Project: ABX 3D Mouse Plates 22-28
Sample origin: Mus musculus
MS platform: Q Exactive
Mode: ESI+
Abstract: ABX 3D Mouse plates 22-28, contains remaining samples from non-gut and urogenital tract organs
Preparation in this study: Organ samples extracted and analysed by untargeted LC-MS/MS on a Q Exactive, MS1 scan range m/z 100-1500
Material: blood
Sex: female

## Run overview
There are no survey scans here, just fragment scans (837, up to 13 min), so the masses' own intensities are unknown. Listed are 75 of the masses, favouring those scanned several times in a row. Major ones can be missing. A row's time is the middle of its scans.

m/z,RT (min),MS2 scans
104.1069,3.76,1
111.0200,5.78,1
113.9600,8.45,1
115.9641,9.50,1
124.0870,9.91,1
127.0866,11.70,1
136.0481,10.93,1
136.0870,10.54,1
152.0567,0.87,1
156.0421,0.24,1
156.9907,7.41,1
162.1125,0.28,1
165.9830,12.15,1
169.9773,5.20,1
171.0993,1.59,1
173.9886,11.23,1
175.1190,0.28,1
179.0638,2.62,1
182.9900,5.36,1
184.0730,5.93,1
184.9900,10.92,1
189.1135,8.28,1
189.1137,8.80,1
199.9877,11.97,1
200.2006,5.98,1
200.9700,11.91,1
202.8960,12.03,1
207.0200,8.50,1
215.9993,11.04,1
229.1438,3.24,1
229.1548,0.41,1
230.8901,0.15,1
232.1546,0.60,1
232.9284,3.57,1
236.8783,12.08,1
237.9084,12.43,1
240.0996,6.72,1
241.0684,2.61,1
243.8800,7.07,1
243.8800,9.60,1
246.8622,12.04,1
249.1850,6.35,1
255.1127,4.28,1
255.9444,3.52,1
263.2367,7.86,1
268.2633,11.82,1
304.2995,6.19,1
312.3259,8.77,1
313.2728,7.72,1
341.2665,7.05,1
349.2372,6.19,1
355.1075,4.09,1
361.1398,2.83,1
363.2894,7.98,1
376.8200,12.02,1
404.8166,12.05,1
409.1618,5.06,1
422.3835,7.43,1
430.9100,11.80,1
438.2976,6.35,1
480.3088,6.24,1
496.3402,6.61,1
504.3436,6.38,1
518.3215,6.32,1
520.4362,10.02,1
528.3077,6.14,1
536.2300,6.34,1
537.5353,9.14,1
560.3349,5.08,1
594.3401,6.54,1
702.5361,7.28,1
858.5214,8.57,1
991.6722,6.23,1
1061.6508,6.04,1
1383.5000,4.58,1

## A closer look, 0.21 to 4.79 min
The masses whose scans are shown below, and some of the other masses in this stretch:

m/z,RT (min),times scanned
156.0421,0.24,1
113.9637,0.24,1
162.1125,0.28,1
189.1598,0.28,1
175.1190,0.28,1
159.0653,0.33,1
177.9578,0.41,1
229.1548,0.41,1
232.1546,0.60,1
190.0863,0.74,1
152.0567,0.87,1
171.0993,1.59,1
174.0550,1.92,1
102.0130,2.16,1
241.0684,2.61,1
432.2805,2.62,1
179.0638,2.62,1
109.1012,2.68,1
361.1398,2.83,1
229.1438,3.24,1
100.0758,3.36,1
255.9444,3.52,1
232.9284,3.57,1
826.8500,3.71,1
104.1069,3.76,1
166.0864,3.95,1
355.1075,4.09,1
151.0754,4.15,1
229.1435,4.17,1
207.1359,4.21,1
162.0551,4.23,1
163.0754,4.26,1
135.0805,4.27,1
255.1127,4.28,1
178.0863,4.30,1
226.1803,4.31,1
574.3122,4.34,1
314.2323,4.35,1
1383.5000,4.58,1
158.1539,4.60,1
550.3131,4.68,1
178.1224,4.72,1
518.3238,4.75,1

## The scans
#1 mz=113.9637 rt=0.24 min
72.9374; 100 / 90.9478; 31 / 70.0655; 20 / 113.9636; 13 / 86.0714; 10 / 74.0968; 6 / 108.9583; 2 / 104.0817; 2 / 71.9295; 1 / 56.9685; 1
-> Probably not a sample metabolite as such: iron adduct ion, FeC2H4NO+. Confidence 0.97.

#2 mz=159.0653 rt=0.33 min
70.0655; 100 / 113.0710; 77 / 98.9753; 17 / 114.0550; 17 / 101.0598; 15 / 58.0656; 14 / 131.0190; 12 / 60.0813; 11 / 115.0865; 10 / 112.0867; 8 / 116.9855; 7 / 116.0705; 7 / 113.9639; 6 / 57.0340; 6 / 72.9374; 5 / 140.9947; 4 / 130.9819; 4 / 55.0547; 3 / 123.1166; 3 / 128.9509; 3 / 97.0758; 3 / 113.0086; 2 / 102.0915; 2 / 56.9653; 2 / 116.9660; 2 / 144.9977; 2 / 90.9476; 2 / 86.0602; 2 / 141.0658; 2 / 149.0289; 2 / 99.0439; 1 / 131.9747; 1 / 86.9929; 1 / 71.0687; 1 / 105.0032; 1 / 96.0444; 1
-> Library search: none. No confident formula. Low-mass fragments fit 114.0550 C5H8NO2+, 113.0710 C5H9N2O+, 101.0598 C5H9O2+, 57.0340 C3H5O+.

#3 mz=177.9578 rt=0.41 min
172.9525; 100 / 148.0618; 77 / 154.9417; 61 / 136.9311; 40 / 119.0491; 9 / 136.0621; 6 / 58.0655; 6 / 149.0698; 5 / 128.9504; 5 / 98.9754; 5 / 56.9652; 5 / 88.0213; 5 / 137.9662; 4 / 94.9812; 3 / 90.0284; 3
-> Reads as inorganic or metal-containing ion. Confidence 0.80.

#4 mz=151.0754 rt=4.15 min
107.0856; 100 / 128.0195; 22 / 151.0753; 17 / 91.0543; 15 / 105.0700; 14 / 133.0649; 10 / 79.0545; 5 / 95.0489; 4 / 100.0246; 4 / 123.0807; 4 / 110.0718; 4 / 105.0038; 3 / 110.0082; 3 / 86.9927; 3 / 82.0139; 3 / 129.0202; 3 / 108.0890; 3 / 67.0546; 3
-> Likely formula C9H10O2 ([M+H]+, ion C9H11O2+). Confidence 0.94.
Possible structures for C9H10O2 [M+H]+ (probability):
3,4-Dimethylbenzoic acid, Cc1ccc(C(=O)O)cc1C 0.22
Hydrocinnamic acid, O=C(O)CCc1ccccc1 0.09
3,5-dimethylbenzoic acid, Cc1cc(C)cc(C(=O)O)c1 0.08
2,3-dimethylbenzoic acid, Cc1cccc(C(=O)O)c1C 0.07
2,4-dimethylbenzoic acid, Cc1ccc(C(=O)O)c(C)c1 0.05
not listed 0.49
Annotated peaks:
151.0753 = C9H11O2+ (precursor)
133.0649 = C9H9O+ (loss of H2O)
107.0856 = C8H11+ (loss of CO2)
105.0700 = C8H9+ (loss of CH2O2)
95.0489 = C6H7O+ (loss of C3H4O)
91.0543 = C7H7+ (loss of C2H4O2)
79.0545 = C6H7+ (loss of C3H4O2)

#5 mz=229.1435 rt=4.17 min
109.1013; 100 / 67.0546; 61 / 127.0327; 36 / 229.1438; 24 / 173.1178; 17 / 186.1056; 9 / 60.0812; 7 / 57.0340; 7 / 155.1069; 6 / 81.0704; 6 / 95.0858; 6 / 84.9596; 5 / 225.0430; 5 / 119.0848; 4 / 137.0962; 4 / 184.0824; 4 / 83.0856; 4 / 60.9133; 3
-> Likely formula C12H20O4 ([M+H]+, ion C12H21O4+). Confidence 0.94.
Annotated peaks:
229.1438 = C12H21O4+ (precursor)
173.1178 = C9H17O3+ (loss of C3H4O)
155.1069 = C9H15O2+ (loss of C3H6O2)
137.0962 = C9H13O+ (loss of C3H8O3)
119.0848 = C9H11+
109.1013 = C8H13+ (loss of C4H8O4)
95.0858 = C7H11+ (loss of C5H10O4)
81.0704 = C6H9+ (loss of C6H12O4)
67.0546 = C5H7+ (loss of C7H14O4)
57.0340 = C3H5O+ (loss of C9H16O3)

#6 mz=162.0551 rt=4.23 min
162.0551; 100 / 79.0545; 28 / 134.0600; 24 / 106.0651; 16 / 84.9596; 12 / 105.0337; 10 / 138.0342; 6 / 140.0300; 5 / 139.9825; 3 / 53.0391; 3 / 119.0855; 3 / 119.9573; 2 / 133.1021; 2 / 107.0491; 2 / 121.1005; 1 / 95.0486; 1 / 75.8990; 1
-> Composition C9H8NO2+; not identified further. Confidence 1.00.
Annotated peaks:
162.0551 = C9H8NO2+ (precursor)
134.0600 = C8H8NO+ (loss of CO)
107.0491 = C7H7O+ (loss of C2HNO)
106.0651 = C7H8N+ (loss of C2O2)
105.0337 = C7H5O+ (loss of C2H3NO)
95.0486 = C6H7O+ (loss of C3HNO)
79.0545 = C6H7+ (loss of C3HNO2)
53.0391 = C4H5+ (loss of C5H3NO2)

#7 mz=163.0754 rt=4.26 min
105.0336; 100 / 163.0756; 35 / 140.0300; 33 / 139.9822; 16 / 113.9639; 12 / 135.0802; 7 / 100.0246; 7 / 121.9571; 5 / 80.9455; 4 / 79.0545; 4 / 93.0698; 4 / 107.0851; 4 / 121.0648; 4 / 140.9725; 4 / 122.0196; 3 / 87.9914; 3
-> Composition C10H11O2+; not identified further. Confidence 0.94.
Possible structures (probability):
3-hydroxypropyl benzoate, O=C(OCCCO)c1ccccc1 as [M+H-H2O]+ 0.05
Benzoylacetone, CC(=O)CC(=O)c1ccccc1 as [M+H]+ 0.05
Allyl benzoate, C=CCOC(=O)c1ccccc1 as [M+H]+ 0.04
not listed 0.86
Annotated peaks:
163.0756 = C10H11O2+ (precursor)
135.0802 = C9H11O+ (loss of CO)
105.0336 = C7H5O+ (loss of C3H6O)
79.0545 = C6H7+ (loss of C4H4O2)

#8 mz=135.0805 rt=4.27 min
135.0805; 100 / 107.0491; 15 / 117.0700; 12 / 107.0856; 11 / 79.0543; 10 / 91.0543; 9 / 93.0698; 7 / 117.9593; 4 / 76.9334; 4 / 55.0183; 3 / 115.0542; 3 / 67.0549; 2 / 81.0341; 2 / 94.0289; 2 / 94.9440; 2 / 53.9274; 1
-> Composition C9H11O+; not identified further. Confidence 1.00.
Possible structures for C9H12O2 [M+H-H2O]+ (probability):
3a-hydroxy-5,6,7,7a-tetrahydro-4H-inden-1-one, O=C1C=CC2(O)CCCCC12 0.05
7-hydroxy-3a,4,5,6,7,7a-hexahydroinden-1-one, O=C1C=CC2CCCC(O)C12 0.03
3-(cyclohexen-1-yl)prop-2-enoic acid, O=C(O)C=CC1=CCCCC1 0.03
not listed 0.89
Annotated peaks:
135.0805 = C9H11O+ (precursor)
117.0700 = C9H9+ (loss of H2O)
107.0856 = C8H11+ (loss of CO)
107.0491 = C7H7O+ (loss of C2H4)
93.0698 = C7H9+ (loss of C2H2O)
91.0543 = C7H7+ (loss of C2H4O)
81.0341 = C5H5O+ (loss of C4H6)
79.0543 = C6H7+ (loss of C3H4O)
67.0549 = C5H7+ (loss of C4H4O)
55.0183 = C3H3O+ (loss of C6H8)

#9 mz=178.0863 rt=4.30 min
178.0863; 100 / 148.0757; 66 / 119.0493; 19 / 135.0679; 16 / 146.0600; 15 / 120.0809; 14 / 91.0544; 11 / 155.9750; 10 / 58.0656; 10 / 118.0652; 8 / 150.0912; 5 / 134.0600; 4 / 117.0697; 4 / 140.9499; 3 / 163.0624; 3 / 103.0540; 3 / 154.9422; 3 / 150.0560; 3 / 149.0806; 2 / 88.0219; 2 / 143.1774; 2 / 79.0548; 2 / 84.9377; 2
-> Composition C10H12NO2+; not identified further. Confidence 0.94.
Annotated peaks:
178.0863 = C10H12NO2+ (precursor)
150.0912 = C9H12NO+ (loss of CO)
148.0757 = C9H10NO+ (loss of CH2O)
146.0600 = C9H8NO+ (loss of CH4O)
135.0679 = C8H9NO+•
134.0600 = C8H8NO+ (loss of C2H4O)
120.0809 = C8H10N+ (loss of C2H2O2)
119.0493 = C8H7O+ (loss of C2H5NO)
118.0652 = C8H8N+ (loss of C2H4O2)
117.0697 = C9H9+ (loss of CH3NO2)
91.0544 = C7H7+ (loss of C3H5NO2)
58.0656 = C3H8N+ (loss of C7H4O2)

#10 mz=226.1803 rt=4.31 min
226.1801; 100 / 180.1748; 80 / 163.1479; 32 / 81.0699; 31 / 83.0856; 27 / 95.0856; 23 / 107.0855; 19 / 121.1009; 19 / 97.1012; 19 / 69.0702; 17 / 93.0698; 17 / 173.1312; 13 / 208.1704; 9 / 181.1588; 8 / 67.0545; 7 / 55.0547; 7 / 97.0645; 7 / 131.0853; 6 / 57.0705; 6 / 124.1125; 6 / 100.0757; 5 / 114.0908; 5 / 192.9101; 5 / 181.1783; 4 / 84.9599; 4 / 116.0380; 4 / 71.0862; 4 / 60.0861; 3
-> Composition C13H24NO2+; not identified further. Confidence 1.00.
Annotated peaks:
226.1801 = C13H24NO2+ (precursor)
208.1704 = C13H22NO+ (loss of H2O)
181.1588 = C12H21O+ (loss of CH3NO)
180.1748 = C12H22N+ (loss of CH2O2)
163.1479 = C12H19+ (loss of CH5NO2)
131.0853 = C10H11+
124.1125 = C8H14N+ (loss of C5H10O2)
121.1009 = C9H13+ (loss of C4H11NO2)
114.0908 = C6H12NO+ (loss of C7H12O)
107.0855 = C8H11+ (loss of C5H13NO2)
100.0757 = C5H10NO+ (loss of C8H14O)
97.1012 = C7H13+ (loss of C6H11NO2)
97.0645 = C6H9O+ (loss of C7H15NO)
95.0856 = C7H11+ (loss of C6H13NO2)
93.0698 = C7H9+ (loss of C6H15NO2)
83.0856 = C6H11+ (loss of C7H13NO2)
81.0699 = C6H9+ (loss of C7H15NO2)
71.0862 = C5H11+ (loss of C8H13NO2)
69.0702 = C5H9+ (loss of C8H15NO2)
67.0545 = C5H7+ (loss of C8H17NO2)
57.0705 = C4H9+ (loss of C9H15NO2)
55.0547 = C4H7+ (loss of C9H17NO2)

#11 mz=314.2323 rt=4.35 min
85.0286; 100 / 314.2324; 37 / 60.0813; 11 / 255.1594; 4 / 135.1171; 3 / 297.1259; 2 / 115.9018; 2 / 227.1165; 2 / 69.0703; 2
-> acylcarnitine; CAR 10:1; C17H31NO4; [M+H]+.
Annotated peaks:
314.2324 = C17H32NO4+ (precursor)
85.0286 = C4H5O2+
60.0813 = C3H10N+

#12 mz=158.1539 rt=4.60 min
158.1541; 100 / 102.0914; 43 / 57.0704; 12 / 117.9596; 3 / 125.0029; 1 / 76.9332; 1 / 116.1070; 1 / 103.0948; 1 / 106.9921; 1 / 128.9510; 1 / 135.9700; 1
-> Likely formula C9H19NO ([M+H]+, ion C9H20NO+). Confidence 0.98.
Annotated peaks:
158.1541 = C9H20NO+ (precursor)
102.0914 = C5H12NO+ (loss of C4H8)
57.0704 = C4H9+ (loss of C5H11NO)

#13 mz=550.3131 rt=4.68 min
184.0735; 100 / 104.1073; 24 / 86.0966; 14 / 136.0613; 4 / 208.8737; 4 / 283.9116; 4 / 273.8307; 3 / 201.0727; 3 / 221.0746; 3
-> Composition C26H49NO9P+; not identified further. Confidence 0.93.
Annotated peaks:
184.0735 = C5H15NO4P+
104.1073 = C5H14NO+
86.0966 = C5H12N+

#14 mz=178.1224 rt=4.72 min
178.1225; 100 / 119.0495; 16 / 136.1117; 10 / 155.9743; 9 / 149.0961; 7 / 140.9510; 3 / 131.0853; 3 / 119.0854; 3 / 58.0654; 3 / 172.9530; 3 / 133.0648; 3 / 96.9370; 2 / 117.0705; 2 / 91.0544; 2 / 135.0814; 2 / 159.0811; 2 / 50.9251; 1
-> Composition C11H16NO+; not identified further. Confidence 0.99.
Annotated peaks:
178.1225 = C11H16NO+ (precursor)
149.0961 = C10H13O+ (loss of CH3N)
136.1117 = C9H14N+ (loss of C2H2O)
135.0814 = C9H11O+ (loss of C2H5N)
133.0648 = C9H9O+ (loss of C2H7N)
131.0853 = C10H11+ (loss of CH5NO)
119.0854 = C9H11+ (loss of C2H5NO)
119.0495 = C8H7O+ (loss of C3H9N)
117.0705 = C9H9+ (loss of C2H7NO)
91.0544 = C7H7+ (loss of C4H9NO)
58.0654 = C3H8N+ (loss of C8H8O)

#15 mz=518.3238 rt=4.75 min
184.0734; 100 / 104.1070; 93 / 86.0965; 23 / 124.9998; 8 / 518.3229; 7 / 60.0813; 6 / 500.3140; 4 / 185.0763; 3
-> [M+H]+ of LPC 18:3, C26H48NO7P (rule-based lipid annotation).
Annotated peaks:
518.3229 = C26H49NO7P+ (precursor)
500.3140 = C26H47NO6P+ (loss of H2O)
184.0734 = C5H15NO4P+
124.9998 = C2H6O4P+
104.1070 = C5H14NO+
86.0965 = C5H12N+
60.0813 = C3H10N+

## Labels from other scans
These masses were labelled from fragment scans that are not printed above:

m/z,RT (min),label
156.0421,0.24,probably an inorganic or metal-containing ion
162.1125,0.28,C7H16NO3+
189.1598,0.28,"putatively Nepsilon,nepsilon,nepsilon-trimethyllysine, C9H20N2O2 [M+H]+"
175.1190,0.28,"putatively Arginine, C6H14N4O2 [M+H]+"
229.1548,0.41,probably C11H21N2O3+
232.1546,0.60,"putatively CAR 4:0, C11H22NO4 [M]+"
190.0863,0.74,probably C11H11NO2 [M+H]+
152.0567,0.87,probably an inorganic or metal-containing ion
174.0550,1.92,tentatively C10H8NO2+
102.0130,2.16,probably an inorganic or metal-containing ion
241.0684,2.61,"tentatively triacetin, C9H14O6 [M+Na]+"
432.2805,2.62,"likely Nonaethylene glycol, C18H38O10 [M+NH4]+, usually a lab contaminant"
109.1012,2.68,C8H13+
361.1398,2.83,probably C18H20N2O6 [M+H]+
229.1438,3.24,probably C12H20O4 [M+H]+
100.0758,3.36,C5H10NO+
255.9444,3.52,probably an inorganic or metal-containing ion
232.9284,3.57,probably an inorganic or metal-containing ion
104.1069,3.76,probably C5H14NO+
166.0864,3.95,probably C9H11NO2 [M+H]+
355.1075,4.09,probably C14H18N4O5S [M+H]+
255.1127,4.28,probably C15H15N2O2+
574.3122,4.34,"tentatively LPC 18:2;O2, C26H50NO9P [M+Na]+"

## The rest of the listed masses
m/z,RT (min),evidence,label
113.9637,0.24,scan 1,probably an iron adduct ion
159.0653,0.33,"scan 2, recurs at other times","no label (perhaps background, or a peak's tail)"
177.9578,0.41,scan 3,probably an inorganic or metal-containing ion
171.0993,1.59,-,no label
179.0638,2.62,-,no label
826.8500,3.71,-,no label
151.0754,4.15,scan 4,probably C9H10O2 [M+H]+
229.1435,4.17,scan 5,probably C12H20O4 [M+H]+
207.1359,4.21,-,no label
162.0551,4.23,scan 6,C9H8NO2+
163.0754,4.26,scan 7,C10H11O2+
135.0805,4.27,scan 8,C9H11O+
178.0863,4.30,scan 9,C10H12NO2+
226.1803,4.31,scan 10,C13H24NO2+
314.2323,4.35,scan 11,"CAR 10:1, C17H31NO4 [M+H]+"
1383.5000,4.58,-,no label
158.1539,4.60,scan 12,probably C9H19NO [M+H]+
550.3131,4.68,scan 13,C26H49NO9P+
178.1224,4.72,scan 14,C11H16NO+
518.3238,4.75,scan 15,"LPC 18:3, C26H48NO7P [M+H]+"